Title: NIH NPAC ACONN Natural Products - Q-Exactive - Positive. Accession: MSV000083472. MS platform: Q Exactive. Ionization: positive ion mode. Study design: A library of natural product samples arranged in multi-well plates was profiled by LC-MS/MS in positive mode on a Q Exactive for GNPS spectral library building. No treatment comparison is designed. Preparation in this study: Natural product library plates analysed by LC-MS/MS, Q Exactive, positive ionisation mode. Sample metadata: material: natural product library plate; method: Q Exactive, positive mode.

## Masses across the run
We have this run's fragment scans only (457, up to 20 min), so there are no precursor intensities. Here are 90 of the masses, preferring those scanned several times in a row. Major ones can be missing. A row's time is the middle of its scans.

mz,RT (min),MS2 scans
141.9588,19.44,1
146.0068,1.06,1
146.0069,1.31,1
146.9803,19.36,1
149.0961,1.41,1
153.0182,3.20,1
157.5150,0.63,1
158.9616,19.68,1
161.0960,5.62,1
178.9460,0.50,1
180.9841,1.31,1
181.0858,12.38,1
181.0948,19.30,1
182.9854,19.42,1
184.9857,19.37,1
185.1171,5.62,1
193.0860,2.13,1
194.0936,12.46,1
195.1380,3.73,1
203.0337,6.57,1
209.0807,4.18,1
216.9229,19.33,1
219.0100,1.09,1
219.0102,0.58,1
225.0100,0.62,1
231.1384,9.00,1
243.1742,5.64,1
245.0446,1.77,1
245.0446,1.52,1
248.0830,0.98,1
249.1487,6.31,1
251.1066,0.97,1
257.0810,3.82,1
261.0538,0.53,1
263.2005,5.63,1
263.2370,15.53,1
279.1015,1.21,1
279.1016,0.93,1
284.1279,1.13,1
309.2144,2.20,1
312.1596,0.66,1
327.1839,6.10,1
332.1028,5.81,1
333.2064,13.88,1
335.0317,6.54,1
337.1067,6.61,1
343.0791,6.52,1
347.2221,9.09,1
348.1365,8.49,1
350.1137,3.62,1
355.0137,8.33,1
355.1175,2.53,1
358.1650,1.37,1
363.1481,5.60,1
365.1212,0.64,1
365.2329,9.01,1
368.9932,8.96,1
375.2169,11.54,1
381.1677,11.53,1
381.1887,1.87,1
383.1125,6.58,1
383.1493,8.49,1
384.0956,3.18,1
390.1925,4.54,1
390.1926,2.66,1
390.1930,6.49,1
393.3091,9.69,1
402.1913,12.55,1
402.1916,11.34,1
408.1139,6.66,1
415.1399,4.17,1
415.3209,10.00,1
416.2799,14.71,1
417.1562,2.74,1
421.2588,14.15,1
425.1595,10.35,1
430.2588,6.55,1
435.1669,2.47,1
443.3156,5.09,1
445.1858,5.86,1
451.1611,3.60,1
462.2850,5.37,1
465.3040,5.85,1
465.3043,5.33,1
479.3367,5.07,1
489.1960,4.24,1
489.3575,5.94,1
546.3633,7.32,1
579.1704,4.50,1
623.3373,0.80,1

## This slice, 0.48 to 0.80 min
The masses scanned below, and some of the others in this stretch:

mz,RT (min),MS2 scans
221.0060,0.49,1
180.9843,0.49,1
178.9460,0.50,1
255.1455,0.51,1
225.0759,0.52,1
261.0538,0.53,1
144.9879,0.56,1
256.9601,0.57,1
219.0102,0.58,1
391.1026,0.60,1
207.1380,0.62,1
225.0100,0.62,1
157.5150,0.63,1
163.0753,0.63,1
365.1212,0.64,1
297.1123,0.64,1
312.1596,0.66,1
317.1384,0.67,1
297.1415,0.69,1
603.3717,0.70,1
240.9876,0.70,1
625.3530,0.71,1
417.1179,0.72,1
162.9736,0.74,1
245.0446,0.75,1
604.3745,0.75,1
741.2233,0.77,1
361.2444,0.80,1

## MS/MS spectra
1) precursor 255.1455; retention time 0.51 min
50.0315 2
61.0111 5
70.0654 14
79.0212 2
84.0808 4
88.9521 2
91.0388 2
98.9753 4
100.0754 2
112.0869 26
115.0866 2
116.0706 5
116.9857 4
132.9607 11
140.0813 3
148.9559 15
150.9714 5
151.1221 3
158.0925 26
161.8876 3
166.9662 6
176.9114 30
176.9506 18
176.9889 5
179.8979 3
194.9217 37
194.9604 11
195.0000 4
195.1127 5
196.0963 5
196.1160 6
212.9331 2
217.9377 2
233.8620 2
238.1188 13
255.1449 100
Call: Mass differences fit NH3 to 238.1188. Small ions: 158.0925 C6H12N3O2+, 140.0813 C6H10N3O+, 116.0706 C5H10NO2+, 115.0866 C5H11N2O+, 112.0869 C5H10N3+, 100.0754 C5H10NO+, 91.0388 C3H7O3+, 84.0808 C5H10N+, 70.0654 C4H8N+. Commonly read as 70.0654 (proline immonium), though other structures fit. No formula scored well. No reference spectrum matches.

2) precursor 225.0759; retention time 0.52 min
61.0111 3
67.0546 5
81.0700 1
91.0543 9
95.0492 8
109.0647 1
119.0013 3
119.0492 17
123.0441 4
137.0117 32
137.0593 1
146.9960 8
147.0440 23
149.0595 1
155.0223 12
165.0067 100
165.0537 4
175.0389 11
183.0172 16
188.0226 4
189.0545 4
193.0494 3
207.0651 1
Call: Tentative composition C11H13O5+. This spectrum alone may not be enough to confirm it. Some main peaks are unassigned, so the spectrum may be mixed.

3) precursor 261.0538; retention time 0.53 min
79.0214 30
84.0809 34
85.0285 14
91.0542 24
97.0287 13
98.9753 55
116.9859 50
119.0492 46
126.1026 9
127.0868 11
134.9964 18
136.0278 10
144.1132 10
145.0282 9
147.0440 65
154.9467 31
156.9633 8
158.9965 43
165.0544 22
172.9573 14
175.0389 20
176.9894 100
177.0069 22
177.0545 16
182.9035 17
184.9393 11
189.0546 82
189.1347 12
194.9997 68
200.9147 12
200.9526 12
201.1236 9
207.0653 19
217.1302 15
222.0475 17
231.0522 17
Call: Small ions: 127.0868 C6H11N2O+, 97.0287 C5H5O2+, 91.0542 C7H7+, 85.0285 C4H5O2+, 84.0809 C5H10N+. Commonly read as 91.0542 (benzyl or tropylium), 84.0809 (lysine or pipecolate immonium), though other structures fit. No formula scored well. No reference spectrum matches.

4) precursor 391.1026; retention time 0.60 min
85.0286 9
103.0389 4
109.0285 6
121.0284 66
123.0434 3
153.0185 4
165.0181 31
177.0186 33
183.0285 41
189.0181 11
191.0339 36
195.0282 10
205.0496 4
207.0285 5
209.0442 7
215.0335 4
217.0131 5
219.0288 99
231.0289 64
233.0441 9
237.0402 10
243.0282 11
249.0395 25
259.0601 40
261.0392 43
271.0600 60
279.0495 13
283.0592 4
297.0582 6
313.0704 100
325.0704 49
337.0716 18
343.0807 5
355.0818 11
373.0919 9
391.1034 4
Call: Ion formula C19H19O9+; adduct and structure open. Confidence 1.00. Likely class: Organooxygen compounds.
Peaks: 391.1034 = precursor; 373.0919 = C19H17O8+ (loss of H2O); 355.0818 = C19H15O7+ (loss of 2 H2O); 343.0807 = C18H15O7+ (loss of CH4O2); 337.0716 = C19H13O6+ (loss of 3 H2O); 325.0704 = C18H13O6+; 313.0704 = C17H13O6+ (loss of C2H6O3); 279.0495 = C13H11O7+ (loss of C6H8O2); 271.0600 = C15H11O5+ (loss of C4H8O4); 261.0392 = C13H9O6+ (loss of C6H10O3); 259.0601 = C14H11O5+ (loss of C5H8O4); 249.0395 = C12H9O6+ (loss of C7H10O3); 243.0282 = C13H7O5+ (loss of C6H12O4); 237.0402 = C11H9O6+ (loss of C8H10O3); 233.0441 = C12H9O5+ (loss of C7H10O4); 231.0289 = C12H7O5+ (loss of C7H12O4); 219.0288 = C11H7O5+ (loss of C8H12O4); 215.0335 = C12H7O4+ (loss of C7H12O5); 209.0442 = C10H9O5+ (loss of C9H10O4); 207.0285 = C10H7O5+ (loss of C9H12O4); 205.0496 = C11H9O4+ (loss of C8H10O5); 195.0282 = C9H7O5+ (loss of C10H12O4); 191.0339 = C10H7O4+; 183.0285 = C8H7O5+; 177.0186 = C9H5O4+; 165.0181 = C8H5O4+; 121.0284 = C7H5O2+; 109.0285 = C6H5O2+; 85.0286 = C4H5O2+

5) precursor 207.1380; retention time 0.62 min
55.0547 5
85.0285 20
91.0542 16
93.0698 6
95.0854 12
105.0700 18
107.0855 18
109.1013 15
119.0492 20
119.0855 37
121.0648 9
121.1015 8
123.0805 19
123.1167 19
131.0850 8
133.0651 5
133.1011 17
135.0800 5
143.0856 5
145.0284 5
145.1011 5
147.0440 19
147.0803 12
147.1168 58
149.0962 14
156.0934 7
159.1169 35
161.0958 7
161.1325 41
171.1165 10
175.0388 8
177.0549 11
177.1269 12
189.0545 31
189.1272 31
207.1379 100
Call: Ion formula C13H19O2+; adduct and structure open. Confidence 1.00.
Peaks: 207.1379 = precursor; 189.1272 = C13H17O+ (loss of H2O); 177.1269 = C12H17O+ (loss of CH2O); 171.1165 = C13H15+ (loss of 2 H2O); 161.1325 = C12H17+ (loss of CH2O2); 161.0958 = C11H13O+ (loss of C2H6O); 159.1169 = C12H15+ (loss of CH4O2); 156.0934 = C12H12+•; 149.0962 = C10H13O+ (loss of C3H6O); 147.1168 = C11H15+ (loss of C2H4O2); 147.0803 = C10H11O+ (loss of C3H8O); 145.1011 = C11H13+ (loss of C2H6O2); 143.0856 = C11H11+; 135.0800 = C9H11O+ (loss of C4H8O); 133.1011 = C10H13+ (loss of C3H6O2); 133.0651 = C9H9O+ (loss of C4H10O); 131.0850 = C10H11+ (loss of C3H8O2); 123.1167 = C9H15+ (loss of C4H4O2); 123.0805 = C8H11O+ (loss of C5H8O); 121.1015 = C9H13+ (loss of C4H6O2); 121.0648 = C8H9O+ (loss of C5H10O); 119.0855 = C9H11+ (loss of C4H8O2); 119.0492 = C8H7O+ (loss of C5H12O); 109.1013 = C8H13+ (loss of C5H6O2); 107.0855 = C8H11+ (loss of C5H8O2); 105.0700 = C8H9+ (loss of C5H10O2); 95.0854 = C7H11+ (loss of C6H8O2); 93.0698 = C7H9+ (loss of C6H10O2); 91.0542 = C7H7+ (loss of C6H12O2); 85.0285 = C4H5O2+ (loss of C9H14); 55.0547 = C4H7+ (loss of C9H12O2)

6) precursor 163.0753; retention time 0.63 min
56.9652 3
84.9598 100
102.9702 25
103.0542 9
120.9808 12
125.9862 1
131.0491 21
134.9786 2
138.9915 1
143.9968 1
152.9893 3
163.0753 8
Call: Ion formula C10H11O2+; adduct and structure open. Another ion of the same compound would help confirm this. Some main peaks are unassigned, so the spectrum may be mixed.

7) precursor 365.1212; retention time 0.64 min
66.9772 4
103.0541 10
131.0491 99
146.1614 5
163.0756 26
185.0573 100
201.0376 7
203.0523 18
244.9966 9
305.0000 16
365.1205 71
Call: [M+Na]+ of C16H22O8; probably COc1cc(C=CCOC2OC(CO)C(O)C(O)C2O)ccc1O or a near isomer. Confidence 0.76.
Peaks: 365.1205 = precursor; 203.0523 = C6H12NaO6+ (loss of C10H10O2); 201.0376 = C6H10NaO6+ (loss of C10H12O2); 185.0573 = C10H10NaO2+ (loss of C6H12O6); 163.0756 = C10H11O2+; 131.0491 = C9H7O+; 103.0541 = C8H7+
Chance of each structure for C16H22O8 [M+Na]+: 23% COc1cc(C=CCOC2OC(CO)C(O)C(O)C2O)ccc1O; 77% something else

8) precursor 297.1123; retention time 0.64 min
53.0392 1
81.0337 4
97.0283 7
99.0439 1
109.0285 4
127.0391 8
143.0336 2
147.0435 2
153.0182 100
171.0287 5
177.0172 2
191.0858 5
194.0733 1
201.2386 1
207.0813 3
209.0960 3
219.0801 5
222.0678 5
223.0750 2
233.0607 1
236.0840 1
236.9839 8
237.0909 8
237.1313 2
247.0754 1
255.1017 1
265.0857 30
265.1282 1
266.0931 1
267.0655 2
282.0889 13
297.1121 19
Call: Ion formula C18H17O4+; adduct and structure open. Confidence 0.97.
Peaks: 297.1121 = precursor; 282.0889 = C17H14O4+•; 265.0857 = C17H13O3+ (loss of CH4O); 237.0909 = C16H13O2+ (loss of C2H4O2); 219.0801 = C16H11O+ (loss of C2H6O3); 191.0858 = C15H11+ (loss of C3H6O4); 153.0182 = C7H5O4+ (loss of C11H12); 127.0391 = C6H7O3+ (loss of C12H10O); 109.0285 = C6H5O2+ (loss of C12H12O2); 97.0283 = C5H5O2+

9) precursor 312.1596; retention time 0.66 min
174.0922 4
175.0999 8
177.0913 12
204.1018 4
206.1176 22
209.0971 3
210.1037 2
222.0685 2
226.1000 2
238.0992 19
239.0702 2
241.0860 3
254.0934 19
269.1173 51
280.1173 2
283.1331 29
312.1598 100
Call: Ion formula C19H22NO3+; adduct and structure open. Confidence 1.00.
Peaks: 312.1598 = precursor; 283.1331 = C18H19O3+ (loss of CH3N); 269.1173 = C17H17O3+ (loss of C2H5N); 254.0934 = C16H14O3+•; 241.0860 = C15H13O3+ (loss of C4H9N); 239.0702 = C15H11O3+ (loss of C4H11N); 238.0992 = C16H14O2+•; 206.1176 = C12H16NO2+ (loss of C7H6O); 204.1018 = C12H14NO2+ (loss of C7H8O); 177.0913 = C11H13O2+ (loss of C8H9NO); 175.0999 = C11H13NO+•; 174.0922 = C11H12NO+ (loss of C8H10O2)

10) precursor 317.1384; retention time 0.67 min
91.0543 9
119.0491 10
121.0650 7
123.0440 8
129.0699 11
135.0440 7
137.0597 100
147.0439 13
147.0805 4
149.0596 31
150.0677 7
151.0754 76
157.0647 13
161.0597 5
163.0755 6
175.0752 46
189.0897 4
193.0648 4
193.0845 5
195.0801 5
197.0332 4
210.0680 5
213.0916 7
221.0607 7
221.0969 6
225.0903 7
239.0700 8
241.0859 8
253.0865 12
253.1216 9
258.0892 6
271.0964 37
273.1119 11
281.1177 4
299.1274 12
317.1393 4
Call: Likely formula C18H20O5 ([M+H]+, ion C18H21O5+). Confidence 0.96.
Peaks: 317.1393 = precursor; 299.1274 = C18H19O4+ (loss of H2O); 273.1119 = C16H17O4+ (loss of C2H4O); 271.0964 = C16H15O4+ (loss of C2H6O); 253.1216 = C17H17O2+ (loss of CH2O2 + H2O); 253.0865 = C16H13O3+; 241.0859 = C15H13O3+ (loss of C3H8O2); 239.0700 = C15H11O3+; 225.0903 = C15H13O2+ (loss of C3H8O3); 221.0969 = C16H13O+; 213.0916 = C14H13O2+ (loss of C4H8O3); 195.0801 = C14H11O+ (loss of C4H10O4); 175.0752 = C11H11O2+ (loss of C7H10O3); 163.0755 = C10H11O2+ (loss of C8H10O3); 161.0597 = C10H9O2+ (loss of C8H12O3); 157.0647 = C11H9O+ (loss of C7H12O4); 151.0754 = C9H11O2+ (loss of C9H10O3); 149.0596 = C9H9O2+ (loss of C9H12O3); 147.0439 = C9H7O2+ (loss of C9H14O3); 137.0597 = C8H9O2+ (loss of C10H12O3); 135.0440 = C8H7O2+ (loss of C10H14O3); 129.0699 = C10H9+ (loss of C8H12O5); 123.0440 = C7H7O2+ (loss of C11H14O3); 121.0650 = C8H9O+ (loss of C10H12O4); 119.0491 = C8H7O+ (loss of C10H14O4); 91.0543 = C7H7+

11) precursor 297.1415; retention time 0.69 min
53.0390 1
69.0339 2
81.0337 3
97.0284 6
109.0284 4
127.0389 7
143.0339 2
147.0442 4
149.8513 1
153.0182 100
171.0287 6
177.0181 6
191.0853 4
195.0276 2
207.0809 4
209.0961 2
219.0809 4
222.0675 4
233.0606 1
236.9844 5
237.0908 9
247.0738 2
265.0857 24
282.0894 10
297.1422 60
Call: Small ions: 127.0389 C6H7O3+, 97.0284 C5H5O2+. No formula scored well. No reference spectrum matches.

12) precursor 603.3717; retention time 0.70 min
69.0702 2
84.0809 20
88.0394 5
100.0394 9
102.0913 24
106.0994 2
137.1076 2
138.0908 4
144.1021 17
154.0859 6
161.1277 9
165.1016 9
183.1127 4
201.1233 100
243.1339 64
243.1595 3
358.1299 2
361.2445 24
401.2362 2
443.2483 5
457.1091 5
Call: [M+H]+ of C27H50N6O9; probably CC(=O)NCCCCCN(O)C(=O)CCC(=O)NCCCCCN(O)C(=O)CCC(=O)NCCCCCN(O)C(C)=O or a near isomer. Confidence 0.70.
Peaks: 443.2483 = C20H35N4O7+ (loss of C7H16N2O2); 361.2445 = C16H33N4O5+; 243.1339 = C11H19N2O4+; 201.1233 = C9H17N2O3+; 183.1127 = C9H15N2O2+; 165.1016 = C9H13N2O+; 161.1277 = C7H17N2O2+; 154.0859 = C8H12NO2+; 144.1021 = C7H14NO2+; 102.0913 = C5H12NO+; 100.0394 = C4H6NO2+; 88.0394 = C3H6NO2+; 84.0809 = C5H10N+
Chance of each structure for C27H50N6O9 [M+H]+: 18% CC(=O)NCCCCCN(O)C(=O)CCC(=O)NCCCCCN(O)C(=O)CCC(=O)NCCCCCN(O)C(C)=O; 82% something else

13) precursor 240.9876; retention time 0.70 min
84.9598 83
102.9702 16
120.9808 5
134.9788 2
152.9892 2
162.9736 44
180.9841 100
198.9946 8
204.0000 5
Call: Likely inorganic or metal-containing ion. This scan alone may not settle the call. Confidence 0.78.

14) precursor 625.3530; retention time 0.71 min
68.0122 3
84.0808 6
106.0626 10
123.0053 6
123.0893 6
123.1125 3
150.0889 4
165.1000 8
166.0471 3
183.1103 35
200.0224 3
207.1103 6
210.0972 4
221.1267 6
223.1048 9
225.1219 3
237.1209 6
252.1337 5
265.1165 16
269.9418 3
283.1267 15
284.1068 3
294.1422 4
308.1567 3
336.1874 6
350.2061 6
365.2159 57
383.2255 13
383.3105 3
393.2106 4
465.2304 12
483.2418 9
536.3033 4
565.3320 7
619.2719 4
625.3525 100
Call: Elutes with scan 12, and the two masses fit one molecule, C27H50N6O9, as [M+H]+ there and [M+Na]+ here. Tentatively CC(=O)NCCCCCN(O)C(=O)CCC(=O)NCCCCCN(O)C(=O)CCC(=O)NCCCCCN(O)C(C)=O (C27H50N6O9, [M+Na]+). Confidence 0.69.
Peaks: 625.3525 = precursor; 565.3320 = C25H46N6NaO7+ (loss of C2H4O2); 536.3033 = C24H43N5NaO7+ (loss of C3H7NO2); 483.2418 = C20H36N4NaO8+ (loss of C7H14N2O); 383.3105 = C17H40N6NaO2+; 336.1874 = C12H26N5O6+; 308.1567 = C10H22N5O6+; 294.1422 = C12H21N3NaO4+; 284.1068 = C20H14NO+; 252.1337 = C12H18N3O3+; 237.1209 = C10H18N2NaO3+; 223.1048 = C9H16N2NaO3+; 221.1267 = C10H18N2NaO2+; 210.0972 = C7H16NO6+; 207.1103 = C9H16N2NaO2+; 183.1103 = C7H16N2NaO2+; 166.0471 = C6H9NNaO3+; 165.1000 = C7H14N2NaO+; 150.0889 = C7H13NNaO+; 123.0893 = C5H12N2Na+; 123.0053 = C4H4NaO3+; 106.0626 = C5H9NNa+; 84.0808 = C5H10N+; 68.0122 = C3H2NO+
Chance of each structure for C27H50N6O9 [M+Na]+: 69% CC(=O)NCCCCCN(O)C(=O)CCC(=O)NCCCCCN(O)C(=O)CCC(=O)NCCCCCN(O)C(C)=O; 6% CC(=O)NCCCCCN(O)C(=O)CCC(=O)NC(C)(C)C(C)N(O)C(=O)CCC(=O)NC(C)C(C)(C)N(O)C(C)=O; 25% something else

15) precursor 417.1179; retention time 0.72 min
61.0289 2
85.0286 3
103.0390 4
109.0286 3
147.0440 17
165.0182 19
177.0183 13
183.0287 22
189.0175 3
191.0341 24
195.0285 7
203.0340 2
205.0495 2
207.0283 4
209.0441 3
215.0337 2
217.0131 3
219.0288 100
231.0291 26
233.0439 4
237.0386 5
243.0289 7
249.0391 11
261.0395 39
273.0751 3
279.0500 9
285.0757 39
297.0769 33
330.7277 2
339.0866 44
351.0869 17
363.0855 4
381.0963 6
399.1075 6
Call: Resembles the [M+H-H2O]+ spectrum of 1,5-anhydro-1-[2,4,6-trihydroxy-3-(4-hydroxybenzoyl)phenyl]-d-glucitol (O=C(c1ccc(O)cc1)c1c(O)cc(O)c(C2OC(CO)C(O)C(O)C2O)c1O, m/z 391.1024); the precursor differs by +C2H2. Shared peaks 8, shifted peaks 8. Ion formula C21H21O9+. Most simply C2H2 more (two carbons and a double bond), position undetermined. The scaffold is a hypothesis.
Peaks: 399.1075 = C21H19O8+ (loss of H2O); 381.0963 = C21H17O7+ (loss of 2 H2O); 363.0855 = C21H15O6+ (loss of 3 H2O); 351.0869 = C20H15O6+; 339.0866 = C19H15O6+ (loss of C2H6O3); 285.0757 = C16H13O5+ (loss of C5H8O4); 261.0395 = C13H9O6+ (loss of C8H12O3); 243.0289 = C13H7O5+ (loss of C8H14O4); 231.0291 = C12H7O5+ (loss of C9H14O4); 219.0288 = C11H7O5+ (loss of C10H14O4); 215.0337 = C12H7O4+; 203.0340 = C11H7O4+; 191.0341 = C10H7O4+; 177.0183 = C9H5O4+; 165.0182 = C8H5O4+; 147.0440 = C9H7O2+

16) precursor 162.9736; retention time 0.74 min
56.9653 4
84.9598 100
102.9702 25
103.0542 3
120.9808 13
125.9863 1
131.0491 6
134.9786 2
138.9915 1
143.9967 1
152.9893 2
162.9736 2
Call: Likely inorganic or metal-containing ion. This scan alone may not settle the call. Confidence 0.78.

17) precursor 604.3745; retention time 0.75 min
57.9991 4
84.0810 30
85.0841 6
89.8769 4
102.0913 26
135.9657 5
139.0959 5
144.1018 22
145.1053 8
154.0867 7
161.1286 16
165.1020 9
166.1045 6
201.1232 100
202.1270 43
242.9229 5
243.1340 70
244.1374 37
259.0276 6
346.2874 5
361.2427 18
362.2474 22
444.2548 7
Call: Tentatively CC(=O)NCCCCCN(O)C(=O)CCC(=O)NCCCCCN(O)C(=O)CCC(=O)NCCCCCN(O)C(C)=O or a related isomer (C27H50N6O9, [M+H]+). Confidence 0.66. Likely class: Fatty Acyls. What was isolated is the M+1 isotope of that ion.

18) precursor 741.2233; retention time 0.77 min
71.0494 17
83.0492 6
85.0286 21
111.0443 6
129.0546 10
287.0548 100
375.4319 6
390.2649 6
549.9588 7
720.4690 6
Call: Likely formula C33H40O19 ([M+H]+, ion C33H41O19+). Confidence 0.96.
Peaks: 287.0548 = C15H11O6+; 129.0546 = C6H9O3+; 111.0443 = C6H7O2+; 85.0286 = C4H5O2+; 83.0492 = C5H7O+; 71.0494 = C4H7O+
Chance of each structure for C33H40O19 [M+H]+: 16% Kaempferol-3-Glucoside-2''-Rhamnoside-7-Rhamnoside, CC1OC(Oc2cc(O)c3c(=O)c(OC4OC(CO)C(O)C(O)C4OC4OC(C)C(O)C(O)C4O)c(-c4ccc(O)cc4)oc3c2)C(O)C(O)C1O; 10% CC1OC(Oc2cc(O)c3c(=O)c(OC4OC(C)C(O)C(O)C4OC4OC(CO)C(O)C(O)C4O)c(-c4ccc(O)cc4)oc3c2)C(O)C(O)C1O; 9% CC1OC(Oc2c(-c3ccc(O)cc3)oc3cc(OC4OC(CO)C(O)C(O)C4OC4OC(C)C(O)C(O)C4O)cc(O)c3c2=O)C(O)C(O)C1O; 8% CC1OC(Oc2cc(O)c3c(=O)c(OC4OC(C)C(OC5OC(CO)C(O)C(O)C5O)C(O)C4O)c(-c4ccc(O)cc4)oc3c2)C(O)C(O)C1O; 57% something else

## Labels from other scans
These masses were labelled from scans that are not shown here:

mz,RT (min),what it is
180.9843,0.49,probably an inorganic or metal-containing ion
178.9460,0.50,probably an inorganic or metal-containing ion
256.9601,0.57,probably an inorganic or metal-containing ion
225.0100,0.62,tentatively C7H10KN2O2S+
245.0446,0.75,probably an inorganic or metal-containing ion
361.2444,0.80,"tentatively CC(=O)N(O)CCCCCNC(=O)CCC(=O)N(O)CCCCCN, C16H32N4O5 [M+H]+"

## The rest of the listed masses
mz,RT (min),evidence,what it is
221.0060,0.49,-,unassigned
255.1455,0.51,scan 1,unassigned
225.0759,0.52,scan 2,tentatively C11H13O5+ (the spectrum may be mixed)
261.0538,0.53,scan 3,unassigned
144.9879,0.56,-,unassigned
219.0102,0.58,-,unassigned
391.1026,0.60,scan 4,C19H19O9+
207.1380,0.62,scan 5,C13H19O2+
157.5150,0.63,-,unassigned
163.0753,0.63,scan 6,probably C10H11O2+ (the spectrum may be mixed)
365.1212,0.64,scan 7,"likely COc1cc(C=CCOC2OC(CO)C(O)C(O)C2O)ccc1O or an isomer, C16H22O8 [M+Na]+"
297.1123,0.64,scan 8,C18H17O4+
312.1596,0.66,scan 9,C19H22NO3+
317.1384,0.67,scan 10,probably C18H20O5 [M+H]+
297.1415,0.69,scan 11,unassigned
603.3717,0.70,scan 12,"likely CC(=O)NCCCCCN(O)C(=O)CCC(=O)NCCCCCN(O)C(=O)CCC(=O)NCCCCCN(O)C(C)=O or an isomer, C27H50N6O9 [M+H]+"
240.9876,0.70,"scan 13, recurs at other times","probably an inorganic or metal-containing ion (perhaps background, or a peak's tail)"
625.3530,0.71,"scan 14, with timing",probably [M+Na]+ of the molecule that gives 603.3717 (C27H50N6O9)
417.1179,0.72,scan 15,C21H21O9+
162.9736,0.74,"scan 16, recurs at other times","probably an inorganic or metal-containing ion (perhaps background, or a peak's tail)"
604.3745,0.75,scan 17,perhaps an isotope peak of C27H51N6O9+
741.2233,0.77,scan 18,probably C33H40O19 [M+H]+

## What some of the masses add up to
- At 0.70 min, 2 masses probably come from one molecule, likely CC(=O)NCCCCCN(O)C(=O)CCC(=O)NCCCCCN(O)C(=O)CCC(=O)NCCCCCN(O)C(C)=O or an isomer (C27H50N6O9): 603.3717 [M+H]+ and 625.3530 [M+Na]+.